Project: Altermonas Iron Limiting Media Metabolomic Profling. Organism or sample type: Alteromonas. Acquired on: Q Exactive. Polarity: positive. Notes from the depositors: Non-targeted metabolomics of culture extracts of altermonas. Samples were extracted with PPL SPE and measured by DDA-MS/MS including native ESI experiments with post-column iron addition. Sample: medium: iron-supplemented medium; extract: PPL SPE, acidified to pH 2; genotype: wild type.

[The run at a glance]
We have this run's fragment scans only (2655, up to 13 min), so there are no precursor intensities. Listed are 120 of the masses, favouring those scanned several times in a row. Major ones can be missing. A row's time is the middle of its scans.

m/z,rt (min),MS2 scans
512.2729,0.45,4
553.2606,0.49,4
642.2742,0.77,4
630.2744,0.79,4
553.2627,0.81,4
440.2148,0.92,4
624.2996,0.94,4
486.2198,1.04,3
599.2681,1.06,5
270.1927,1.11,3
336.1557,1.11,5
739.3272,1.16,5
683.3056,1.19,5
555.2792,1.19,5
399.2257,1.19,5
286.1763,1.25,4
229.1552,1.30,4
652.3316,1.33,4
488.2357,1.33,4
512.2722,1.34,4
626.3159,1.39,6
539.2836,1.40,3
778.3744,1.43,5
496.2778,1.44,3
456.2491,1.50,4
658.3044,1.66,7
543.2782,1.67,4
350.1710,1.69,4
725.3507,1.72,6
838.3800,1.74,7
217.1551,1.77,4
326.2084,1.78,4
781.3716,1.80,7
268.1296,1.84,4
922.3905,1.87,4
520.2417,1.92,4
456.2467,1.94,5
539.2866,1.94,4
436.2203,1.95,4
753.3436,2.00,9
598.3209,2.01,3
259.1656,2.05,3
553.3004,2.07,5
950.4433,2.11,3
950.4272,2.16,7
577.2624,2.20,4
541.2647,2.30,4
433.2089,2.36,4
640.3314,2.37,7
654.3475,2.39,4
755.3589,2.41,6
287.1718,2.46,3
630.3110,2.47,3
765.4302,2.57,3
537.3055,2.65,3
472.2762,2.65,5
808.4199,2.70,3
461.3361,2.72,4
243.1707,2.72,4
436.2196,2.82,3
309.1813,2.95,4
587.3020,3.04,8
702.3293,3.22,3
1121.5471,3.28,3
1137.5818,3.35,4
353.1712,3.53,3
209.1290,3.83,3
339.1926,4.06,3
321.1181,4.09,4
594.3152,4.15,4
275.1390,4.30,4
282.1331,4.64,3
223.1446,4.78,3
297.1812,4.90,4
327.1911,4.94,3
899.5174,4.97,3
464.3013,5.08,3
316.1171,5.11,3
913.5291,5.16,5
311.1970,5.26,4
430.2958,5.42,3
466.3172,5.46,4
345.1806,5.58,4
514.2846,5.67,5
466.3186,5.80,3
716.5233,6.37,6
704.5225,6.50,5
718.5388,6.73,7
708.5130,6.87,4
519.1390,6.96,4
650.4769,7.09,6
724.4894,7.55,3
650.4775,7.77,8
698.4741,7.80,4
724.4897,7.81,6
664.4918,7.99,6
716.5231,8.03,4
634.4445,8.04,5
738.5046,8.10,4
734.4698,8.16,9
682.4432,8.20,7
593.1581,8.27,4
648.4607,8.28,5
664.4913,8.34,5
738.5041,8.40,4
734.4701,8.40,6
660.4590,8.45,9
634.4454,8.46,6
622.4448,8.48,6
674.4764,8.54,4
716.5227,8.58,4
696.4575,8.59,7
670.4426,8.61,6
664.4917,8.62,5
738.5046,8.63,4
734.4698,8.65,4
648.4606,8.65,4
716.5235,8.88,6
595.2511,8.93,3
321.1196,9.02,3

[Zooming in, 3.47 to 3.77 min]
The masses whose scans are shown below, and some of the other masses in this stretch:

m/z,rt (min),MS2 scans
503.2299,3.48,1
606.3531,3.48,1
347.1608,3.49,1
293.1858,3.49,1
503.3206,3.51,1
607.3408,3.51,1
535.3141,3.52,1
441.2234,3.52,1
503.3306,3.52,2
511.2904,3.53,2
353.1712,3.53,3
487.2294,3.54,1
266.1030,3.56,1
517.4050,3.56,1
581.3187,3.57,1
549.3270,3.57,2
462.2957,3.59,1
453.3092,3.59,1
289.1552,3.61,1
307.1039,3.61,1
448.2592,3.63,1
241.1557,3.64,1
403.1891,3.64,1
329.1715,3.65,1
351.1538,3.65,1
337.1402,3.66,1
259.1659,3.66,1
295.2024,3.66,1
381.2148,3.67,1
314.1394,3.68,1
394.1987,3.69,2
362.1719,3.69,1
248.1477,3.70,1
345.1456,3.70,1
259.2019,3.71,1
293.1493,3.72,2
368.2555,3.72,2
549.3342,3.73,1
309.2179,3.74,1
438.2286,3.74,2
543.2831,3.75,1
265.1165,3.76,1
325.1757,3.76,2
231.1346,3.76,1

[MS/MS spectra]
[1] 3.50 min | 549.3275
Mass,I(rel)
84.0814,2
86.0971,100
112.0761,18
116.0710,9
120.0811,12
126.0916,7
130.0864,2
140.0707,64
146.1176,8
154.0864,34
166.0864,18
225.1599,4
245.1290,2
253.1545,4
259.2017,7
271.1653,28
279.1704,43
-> By mass alone: 140.0707 C7H10NO2+, 126.0916 C7H12NO+, 120.0811 C8H10N+, 116.0710 C5H10NO2+, 112.0761 C6H10NO+, 86.0971 C5H12N+. No formula scored well. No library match.

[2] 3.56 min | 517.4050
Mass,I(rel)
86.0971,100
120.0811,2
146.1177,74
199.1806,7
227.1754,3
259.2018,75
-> By mass alone: 146.1177 C7H16NO2+, 86.0971 C5H12N+. No formula scored well. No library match.

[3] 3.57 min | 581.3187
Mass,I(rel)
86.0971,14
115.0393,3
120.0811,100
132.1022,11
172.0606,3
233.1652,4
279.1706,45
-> By mass alone: 132.1022 C6H14NO2+, 120.0811 C8H10N+, 86.0971 C5H12N+. Ranked ion formulas (unconfirmed): C28H45N4O9+, score 0.18. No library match.

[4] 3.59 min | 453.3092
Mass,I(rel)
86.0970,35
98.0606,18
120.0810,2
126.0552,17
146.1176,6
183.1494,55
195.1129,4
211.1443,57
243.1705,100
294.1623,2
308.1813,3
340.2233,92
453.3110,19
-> Likely formula C23H40N4O5 ([M+H]+, ion C23H41N4O5+). Estimated probability 0.95.
Structure candidates for C23H40N4O5 [M+H]+, most likely first: CCC(C)C(N)C(=O)N1CCCC1C(=O)N1CCCC1C(=O)NC(CC(C)C)C(=O)OC (in silico): 6%; COC(=O)C(CC(C)C)NC(=O)C1CCCN1C(=O)C1CCCN1C(=O)C(N)CC(C)C (in silico): 4%; none of these: 90%
Assigned peaks: 86.0970 = C5H12N+; 98.0606 = C5H8NO+; 126.0552 = C6H8NO2+; 146.1176 = C7H16NO2+; 183.1494 = C10H19N2O+; 211.1443 = C11H19N2O2+; 243.1705 = C12H23N2O3+; 340.2233 = C17H30N3O4+; 453.3110 = precursor

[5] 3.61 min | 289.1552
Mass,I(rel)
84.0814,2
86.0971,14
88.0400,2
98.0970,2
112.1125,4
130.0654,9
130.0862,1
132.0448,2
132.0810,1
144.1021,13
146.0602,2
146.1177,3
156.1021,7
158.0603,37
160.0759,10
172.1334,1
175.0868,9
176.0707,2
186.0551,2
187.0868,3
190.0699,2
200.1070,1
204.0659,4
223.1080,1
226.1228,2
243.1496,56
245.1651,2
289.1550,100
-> Likely formula C16H20N2O3 ([M+H]+, ion C16H21N2O3+). Estimated probability 0.81. Class: Carboxylic acids and derivatives.
Assigned peaks: 86.0971 = C5H12N+; 112.1125 = C7H14N+; 130.0654 = C9H8N+; 144.1021 = C7H14NO2+; 146.1177 = C7H16NO2+; 156.1021 = C8H14NO2+; 158.0603 = C10H8NO+; 160.0759 = C10H10NO+; 175.0868 = C10H11N2O+; 186.0551 = C11H8NO2+; 187.0868 = C11H11N2O+; 204.0659 = C11H10NO3+ (loss of C5H11N); 243.1496 = C15H19N2O+ (loss of CH2O2); 289.1550 = precursor

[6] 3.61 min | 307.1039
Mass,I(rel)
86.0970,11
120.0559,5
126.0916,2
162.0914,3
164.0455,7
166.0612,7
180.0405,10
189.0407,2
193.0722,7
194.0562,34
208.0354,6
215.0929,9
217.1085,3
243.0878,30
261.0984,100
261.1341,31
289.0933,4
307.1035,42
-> Likely formula C13H14N4O5 ([M+H]+, ion C13H15N4O5+). Estimated probability 0.98. Class: Carboxylic acids and derivatives.
Assigned peaks: 120.0559 = C6H6N3+; 164.0455 = C7H6N3O2+; 166.0612 = C7H8N3O2+; 180.0405 = C7H6N3O3+; 193.0722 = C8H9N4O2+; 194.0562 = C8H8N3O3+; 208.0354 = C8H6N3O4+ (loss of C5H9NO); 243.0878 = C12H11N4O2+ (loss of CH2O2 + H2O); 261.0984 = C12H13N4O3+ (loss of CH2O2); 307.1035 = precursor

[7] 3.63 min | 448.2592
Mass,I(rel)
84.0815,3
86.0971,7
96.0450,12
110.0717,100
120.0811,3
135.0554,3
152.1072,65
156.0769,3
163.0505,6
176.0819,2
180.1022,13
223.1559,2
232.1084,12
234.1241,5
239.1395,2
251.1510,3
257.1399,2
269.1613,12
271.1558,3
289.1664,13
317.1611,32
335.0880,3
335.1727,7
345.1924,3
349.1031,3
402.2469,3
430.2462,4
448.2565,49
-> By mass alone: 152.1072 C9H14NO+, 96.0450 C5H6NO+, 86.0971 C5H12N+. No formula scored well. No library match.

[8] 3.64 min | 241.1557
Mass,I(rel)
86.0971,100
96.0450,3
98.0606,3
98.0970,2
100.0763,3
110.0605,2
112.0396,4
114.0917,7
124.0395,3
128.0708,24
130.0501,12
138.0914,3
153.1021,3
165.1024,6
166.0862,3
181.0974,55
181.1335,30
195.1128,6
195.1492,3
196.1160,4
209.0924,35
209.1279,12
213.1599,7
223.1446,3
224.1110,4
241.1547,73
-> Ion formula probably C12H21N2O3+. A better scan would help confirm this. Estimated probability 0.81.
Structure candidates for C12H20N2O3 [M+H]+, most likely first: Gallaecimonamide B, COC12CCCN1C(=O)C(CC(C)C)NC2=O: 15%; Methylcordysinin A, COC1CCC2C(=O)NC(CC(C)C)C(=O)N12: 9%; none of these: 76%
Assigned peaks: 86.0971 = C5H12N+; 112.0396 = C5H6NO2+; 114.0917 = C6H12NO+; 128.0708 = C6H10NO2+; 130.0501 = C5H8NO3+; 165.1024 = C9H13N2O+ (loss of C3H8O2); 181.0974 = C9H13N2O2+ (loss of C3H8O); 181.1335 = C10H17N2O+ (loss of C2H4O2); 195.1128 = C10H15N2O2+ (loss of C2H6O); 209.1279 = C11H17N2O2+ (loss of CH4O); 213.1599 = C11H21N2O2+ (loss of CO); 241.1547 = precursor

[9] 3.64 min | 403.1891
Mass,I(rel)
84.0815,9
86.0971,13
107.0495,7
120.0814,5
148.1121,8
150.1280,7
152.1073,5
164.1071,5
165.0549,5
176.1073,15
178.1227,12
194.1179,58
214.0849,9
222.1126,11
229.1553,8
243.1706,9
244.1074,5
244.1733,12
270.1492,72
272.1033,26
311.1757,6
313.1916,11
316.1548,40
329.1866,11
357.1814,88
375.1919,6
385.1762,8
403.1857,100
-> By mass alone: 152.1073 C9H14NO+, 150.1280 C10H16N+, 148.1121 C10H14N+, 120.0814 C8H10N+, 107.0495 C7H7O+, 86.0971 C5H12N+, 84.0815 C5H10N+. No formula scored well. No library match.

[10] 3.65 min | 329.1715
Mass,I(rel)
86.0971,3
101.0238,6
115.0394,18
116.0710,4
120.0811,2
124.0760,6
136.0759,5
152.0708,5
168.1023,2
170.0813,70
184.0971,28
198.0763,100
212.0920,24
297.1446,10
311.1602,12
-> Likely formula C15H24N2O6 ([M+H]+, ion C15H25N2O6+). Estimated probability 1.00. Class: Carboxylic acids and derivatives.
Assigned peaks: 101.0238 = C4H5O3+; 115.0394 = C5H7O3+; 116.0710 = C5H10NO2+; 124.0760 = C7H10NO+; 136.0759 = C8H10NO+; 152.0708 = C8H10NO2+; 170.0813 = C8H12NO3+; 184.0971 = C9H14NO3+; 198.0763 = C9H12NO4+; 212.0920 = C10H14NO4+; 297.1446 = C14H21N2O5+ (loss of CH4O); 311.1602 = C15H23N2O5+ (loss of H2O)

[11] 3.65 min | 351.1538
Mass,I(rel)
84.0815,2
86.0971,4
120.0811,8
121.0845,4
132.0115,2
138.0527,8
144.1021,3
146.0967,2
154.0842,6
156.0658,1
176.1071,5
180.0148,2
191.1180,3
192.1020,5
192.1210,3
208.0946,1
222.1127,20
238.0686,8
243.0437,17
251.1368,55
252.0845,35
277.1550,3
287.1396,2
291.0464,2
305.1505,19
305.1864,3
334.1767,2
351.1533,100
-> Elutes with scan 10, and together they fit one molecule, C15H24N2O6, as [M+H]+ there and [M+Na]+ here. So this ion is probably C15H24N2NaO6+.
Assigned peaks: 86.0971 = C5H12N+; 120.0811 = C8H10N+; 138.0527 = C5H9NNaO2+; 144.1021 = C7H14NO2+; 154.0842 = C6H13NNaO2+; 176.1071 = C11H14NO+; 191.1180 = C11H15N2O+; 192.1020 = C11H14NO2+; 222.1127 = C12H16NO3+; 238.0686 = C9H13NNaO5+; 251.1368 = C11H20N2NaO3+; 252.0845 = C10H15NNaO5+ (loss of C5H9NO); 277.1550 = C15H21N2O3+; 351.1533 = precursor

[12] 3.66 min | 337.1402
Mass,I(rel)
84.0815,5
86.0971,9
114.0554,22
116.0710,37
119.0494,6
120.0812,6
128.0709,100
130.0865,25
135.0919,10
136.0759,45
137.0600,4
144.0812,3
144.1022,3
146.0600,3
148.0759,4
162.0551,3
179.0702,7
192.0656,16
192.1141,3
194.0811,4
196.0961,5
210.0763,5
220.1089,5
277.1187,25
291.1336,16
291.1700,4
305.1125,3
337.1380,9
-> Likely formula C16H20N2O6 ([M+H]+, ion C16H21N2O6+). Estimated probability 0.96. Class: Carboxylic acids and derivatives.
Assigned peaks: 84.0815 = C5H10N+; 86.0971 = C5H12N+; 114.0554 = C5H8NO2+; 116.0710 = C5H10NO2+; 119.0494 = C8H7O+; 120.0812 = C8H10N+; 128.0709 = C6H10NO2+; 130.0865 = C6H12NO2+; 135.0919 = C8H11N2+; 136.0759 = C8H10NO+; 137.0600 = C8H9O2+; 179.0702 = C10H11O3+; 192.0656 = C10H10NO3+; 194.0811 = C10H12NO3+; 210.0763 = C10H12NO4+; 277.1187 = C14H17N2O4+ (loss of C2H4O2); 291.1336 = C15H19N2O4+ (loss of CH2O2); 337.1380 = precursor

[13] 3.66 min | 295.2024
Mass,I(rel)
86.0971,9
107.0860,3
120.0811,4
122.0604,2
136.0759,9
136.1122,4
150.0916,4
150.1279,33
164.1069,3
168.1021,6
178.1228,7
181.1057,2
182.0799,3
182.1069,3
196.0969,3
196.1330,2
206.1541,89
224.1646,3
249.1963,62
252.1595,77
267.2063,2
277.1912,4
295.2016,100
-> Ion formula C16H27N2O3+; adduct and structure open. Estimated probability 0.99.
Assigned peaks: 86.0971 = C5H12N+; 120.0811 = C8H10N+; 136.0759 = C8H10NO+; 136.1122 = C9H14N+; 150.0916 = C9H12NO+; 150.1279 = C10H16N+; 168.1021 = C9H14NO2+; 178.1228 = C11H16NO+; 206.1541 = C13H20NO+ (loss of C3H7NO2); 249.1963 = C15H25N2O+ (loss of CH2O2); 252.1595 = C14H22NO3+ (loss of C2H5N); 277.1912 = C16H25N2O2+ (loss of H2O); 295.2016 = precursor

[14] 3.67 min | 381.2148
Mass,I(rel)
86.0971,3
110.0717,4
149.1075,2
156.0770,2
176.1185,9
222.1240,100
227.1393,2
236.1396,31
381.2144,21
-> Ranked ion formulas (unconfirmed): C18H29N4O5+, score 0.18. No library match.

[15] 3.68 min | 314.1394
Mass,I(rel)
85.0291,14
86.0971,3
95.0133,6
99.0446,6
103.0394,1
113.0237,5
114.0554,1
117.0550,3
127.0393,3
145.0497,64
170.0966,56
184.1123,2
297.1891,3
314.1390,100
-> Ranked ion formulas (unconfirmed): C18H20NO4+, score 0.90. If right, neutral C18H19NO4, [M+H]+. If C18H20NO4+: peaks explained: 170.0966 C12H12N+, 145.0497 C6H9O4+, 127.0393 C6H7O3+, 117.0550 C5H9O3+, 113.0237 C5H5O3+, 99.0446 C5H7O2+, 95.0133 C5H3O2+, 86.0971 C5H12N+, 85.0291 C4H5O2+. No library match.

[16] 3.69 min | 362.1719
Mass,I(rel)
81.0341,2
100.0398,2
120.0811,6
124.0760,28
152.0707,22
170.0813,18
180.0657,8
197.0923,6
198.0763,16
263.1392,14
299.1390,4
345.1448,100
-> Ion formula C18H24N3O5+; adduct and structure open. Estimated probability 0.99. Class: Carboxylic acids and derivatives.
Assigned peaks: 120.0811 = C8H10N+; 124.0760 = C7H10NO+; 152.0707 = C8H10NO2+; 170.0813 = C8H12NO3+; 180.0657 = C9H10NO3+; 197.0923 = C9H13N2O3+; 198.0763 = C9H12NO4+; 263.1392 = C14H19N2O3+ (loss of C4H5NO2); 299.1390 = C17H19N2O3+ (loss of CH5NO2); 345.1448 = C18H21N2O5+ (loss of NH3)

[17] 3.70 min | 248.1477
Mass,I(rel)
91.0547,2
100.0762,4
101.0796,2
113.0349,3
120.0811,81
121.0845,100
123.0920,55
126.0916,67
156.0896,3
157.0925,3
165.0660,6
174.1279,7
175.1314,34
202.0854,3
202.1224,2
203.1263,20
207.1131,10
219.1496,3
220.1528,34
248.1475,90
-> Losses from the precursor: CO to 220.1528, CH3NO to 203.1263. By mass alone: 174.1279 C12H16N+, 126.0916 C7H12NO+, 123.0920 C7H11N2+, 120.0811 C8H10N+. No formula scored well. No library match.

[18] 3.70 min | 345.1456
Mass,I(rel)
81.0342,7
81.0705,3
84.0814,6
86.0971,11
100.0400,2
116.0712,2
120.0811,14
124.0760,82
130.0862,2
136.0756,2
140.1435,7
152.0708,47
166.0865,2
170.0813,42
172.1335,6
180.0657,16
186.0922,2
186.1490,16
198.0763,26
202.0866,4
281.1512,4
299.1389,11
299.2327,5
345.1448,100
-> Ion formula probably C18H21N2O5+. Estimated probability 0.86.
Assigned peaks: 81.0342 = C5H5O+; 84.0814 = C5H10N+; 86.0971 = C5H12N+; 120.0811 = C8H10N+; 124.0760 = C7H10NO+; 152.0708 = C8H10NO2+; 170.0813 = C8H12NO3+; 180.0657 = C9H10NO3+; 198.0763 = C9H12NO4+; 202.0866 = C12H12NO2+; 299.1389 = C17H19N2O3+ (loss of CH2O2); 345.1448 = precursor

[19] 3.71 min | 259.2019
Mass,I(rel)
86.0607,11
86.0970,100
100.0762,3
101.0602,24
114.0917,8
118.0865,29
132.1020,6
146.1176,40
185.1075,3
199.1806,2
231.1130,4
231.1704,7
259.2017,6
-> Likely Leu-leu-ome, COC(=O)C(CC(C)C)NC(=O)C(N)CC(C)C or a close isomer (C13H26N2O3, [M+H]+). Estimated probability 0.74. Class: Carboxylic acids and derivatives.
Structure candidates for C13H26N2O3 [M+H]+, most likely first: Leu-leu-ome, COC(=O)C(CC(C)C)NC(=O)C(N)CC(C)C: 49%; none of these: 51%
Assigned peaks: 86.0607 = C4H8NO+; 86.0970 = C5H12N+; 101.0602 = C5H9O2+; 114.0917 = C6H12NO+; 118.0865 = C5H12NO2+; 132.1020 = C6H14NO2+; 146.1176 = C7H16NO2+; 231.1704 = C11H23N2O3+ (loss of C2H4); 259.2017 = precursor

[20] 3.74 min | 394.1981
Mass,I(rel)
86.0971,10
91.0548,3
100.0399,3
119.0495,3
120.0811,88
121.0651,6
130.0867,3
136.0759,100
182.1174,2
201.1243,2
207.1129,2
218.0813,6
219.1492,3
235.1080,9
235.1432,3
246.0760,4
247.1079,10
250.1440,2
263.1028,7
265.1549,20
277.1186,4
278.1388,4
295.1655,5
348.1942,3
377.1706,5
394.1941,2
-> Likely formula C19H27N3O6 ([M+H]+, ion C19H28N3O6+). Estimated probability 0.96.
Assigned peaks: 86.0971 = C5H12N+; 120.0811 = C8H10N+; 121.0651 = C8H9O+; 136.0759 = C8H10NO+; 218.0813 = C12H12NO3+; 235.1080 = C12H15N2O3+; 247.1079 = C13H15N2O3+; 263.1028 = C13H15N2O4+; 265.1549 = C14H21N2O3+; 278.1388 = C15H20NO4+; 295.1655 = C15H23N2O4+ (loss of C4H5NO2); 377.1706 = C19H25N2O6+ (loss of NH3); 394.1941 = precursor

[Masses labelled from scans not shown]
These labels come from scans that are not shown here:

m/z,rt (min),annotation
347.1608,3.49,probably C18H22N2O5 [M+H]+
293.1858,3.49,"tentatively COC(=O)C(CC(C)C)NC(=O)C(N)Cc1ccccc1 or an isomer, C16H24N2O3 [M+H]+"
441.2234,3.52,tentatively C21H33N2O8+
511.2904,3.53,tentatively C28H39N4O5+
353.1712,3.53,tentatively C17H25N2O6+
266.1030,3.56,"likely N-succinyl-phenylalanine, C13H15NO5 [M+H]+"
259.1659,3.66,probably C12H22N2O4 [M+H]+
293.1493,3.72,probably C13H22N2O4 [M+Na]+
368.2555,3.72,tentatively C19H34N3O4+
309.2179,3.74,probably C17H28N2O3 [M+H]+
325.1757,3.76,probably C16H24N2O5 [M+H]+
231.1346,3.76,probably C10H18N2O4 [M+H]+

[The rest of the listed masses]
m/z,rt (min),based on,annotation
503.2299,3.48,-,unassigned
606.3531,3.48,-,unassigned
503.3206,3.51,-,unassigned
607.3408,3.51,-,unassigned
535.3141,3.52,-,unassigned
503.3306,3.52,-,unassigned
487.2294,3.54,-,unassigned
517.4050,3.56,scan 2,unassigned
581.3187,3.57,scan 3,unassigned
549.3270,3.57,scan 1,unassigned
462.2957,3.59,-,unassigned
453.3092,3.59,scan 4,probably C23H40N4O5 [M+H]+
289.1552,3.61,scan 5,probably C16H20N2O3 [M+H]+
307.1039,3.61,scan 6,probably C13H14N4O5 [M+H]+
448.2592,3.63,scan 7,unassigned
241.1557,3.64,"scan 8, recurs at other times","tentatively C12H21N2O3+ (perhaps background, or a peak's tail)"
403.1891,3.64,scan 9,unassigned
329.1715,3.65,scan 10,probably C15H24N2O6 [M+H]+
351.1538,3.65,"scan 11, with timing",probably [M+Na]+ of the molecule that gives 329.1715 (C15H24N2O6)
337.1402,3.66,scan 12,probably C16H20N2O6 [M+H]+
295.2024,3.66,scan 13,C16H27N2O3+
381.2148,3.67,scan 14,unassigned
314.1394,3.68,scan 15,unassigned
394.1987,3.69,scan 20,probably C19H27N3O6 [M+H]+
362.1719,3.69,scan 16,C18H24N3O5+
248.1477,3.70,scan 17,unassigned
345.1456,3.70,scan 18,tentatively C18H21N2O5+
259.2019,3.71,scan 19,"likely Leu-leu-ome or an isomer, C13H26N2O3 [M+H]+"
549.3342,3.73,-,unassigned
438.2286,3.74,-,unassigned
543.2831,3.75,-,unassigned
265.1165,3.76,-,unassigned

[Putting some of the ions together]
- At 3.65 min, 2 masses probably come from one molecule, C15H24N2O6: 329.1715 [M+H]+ and 351.1538 [M+Na]+.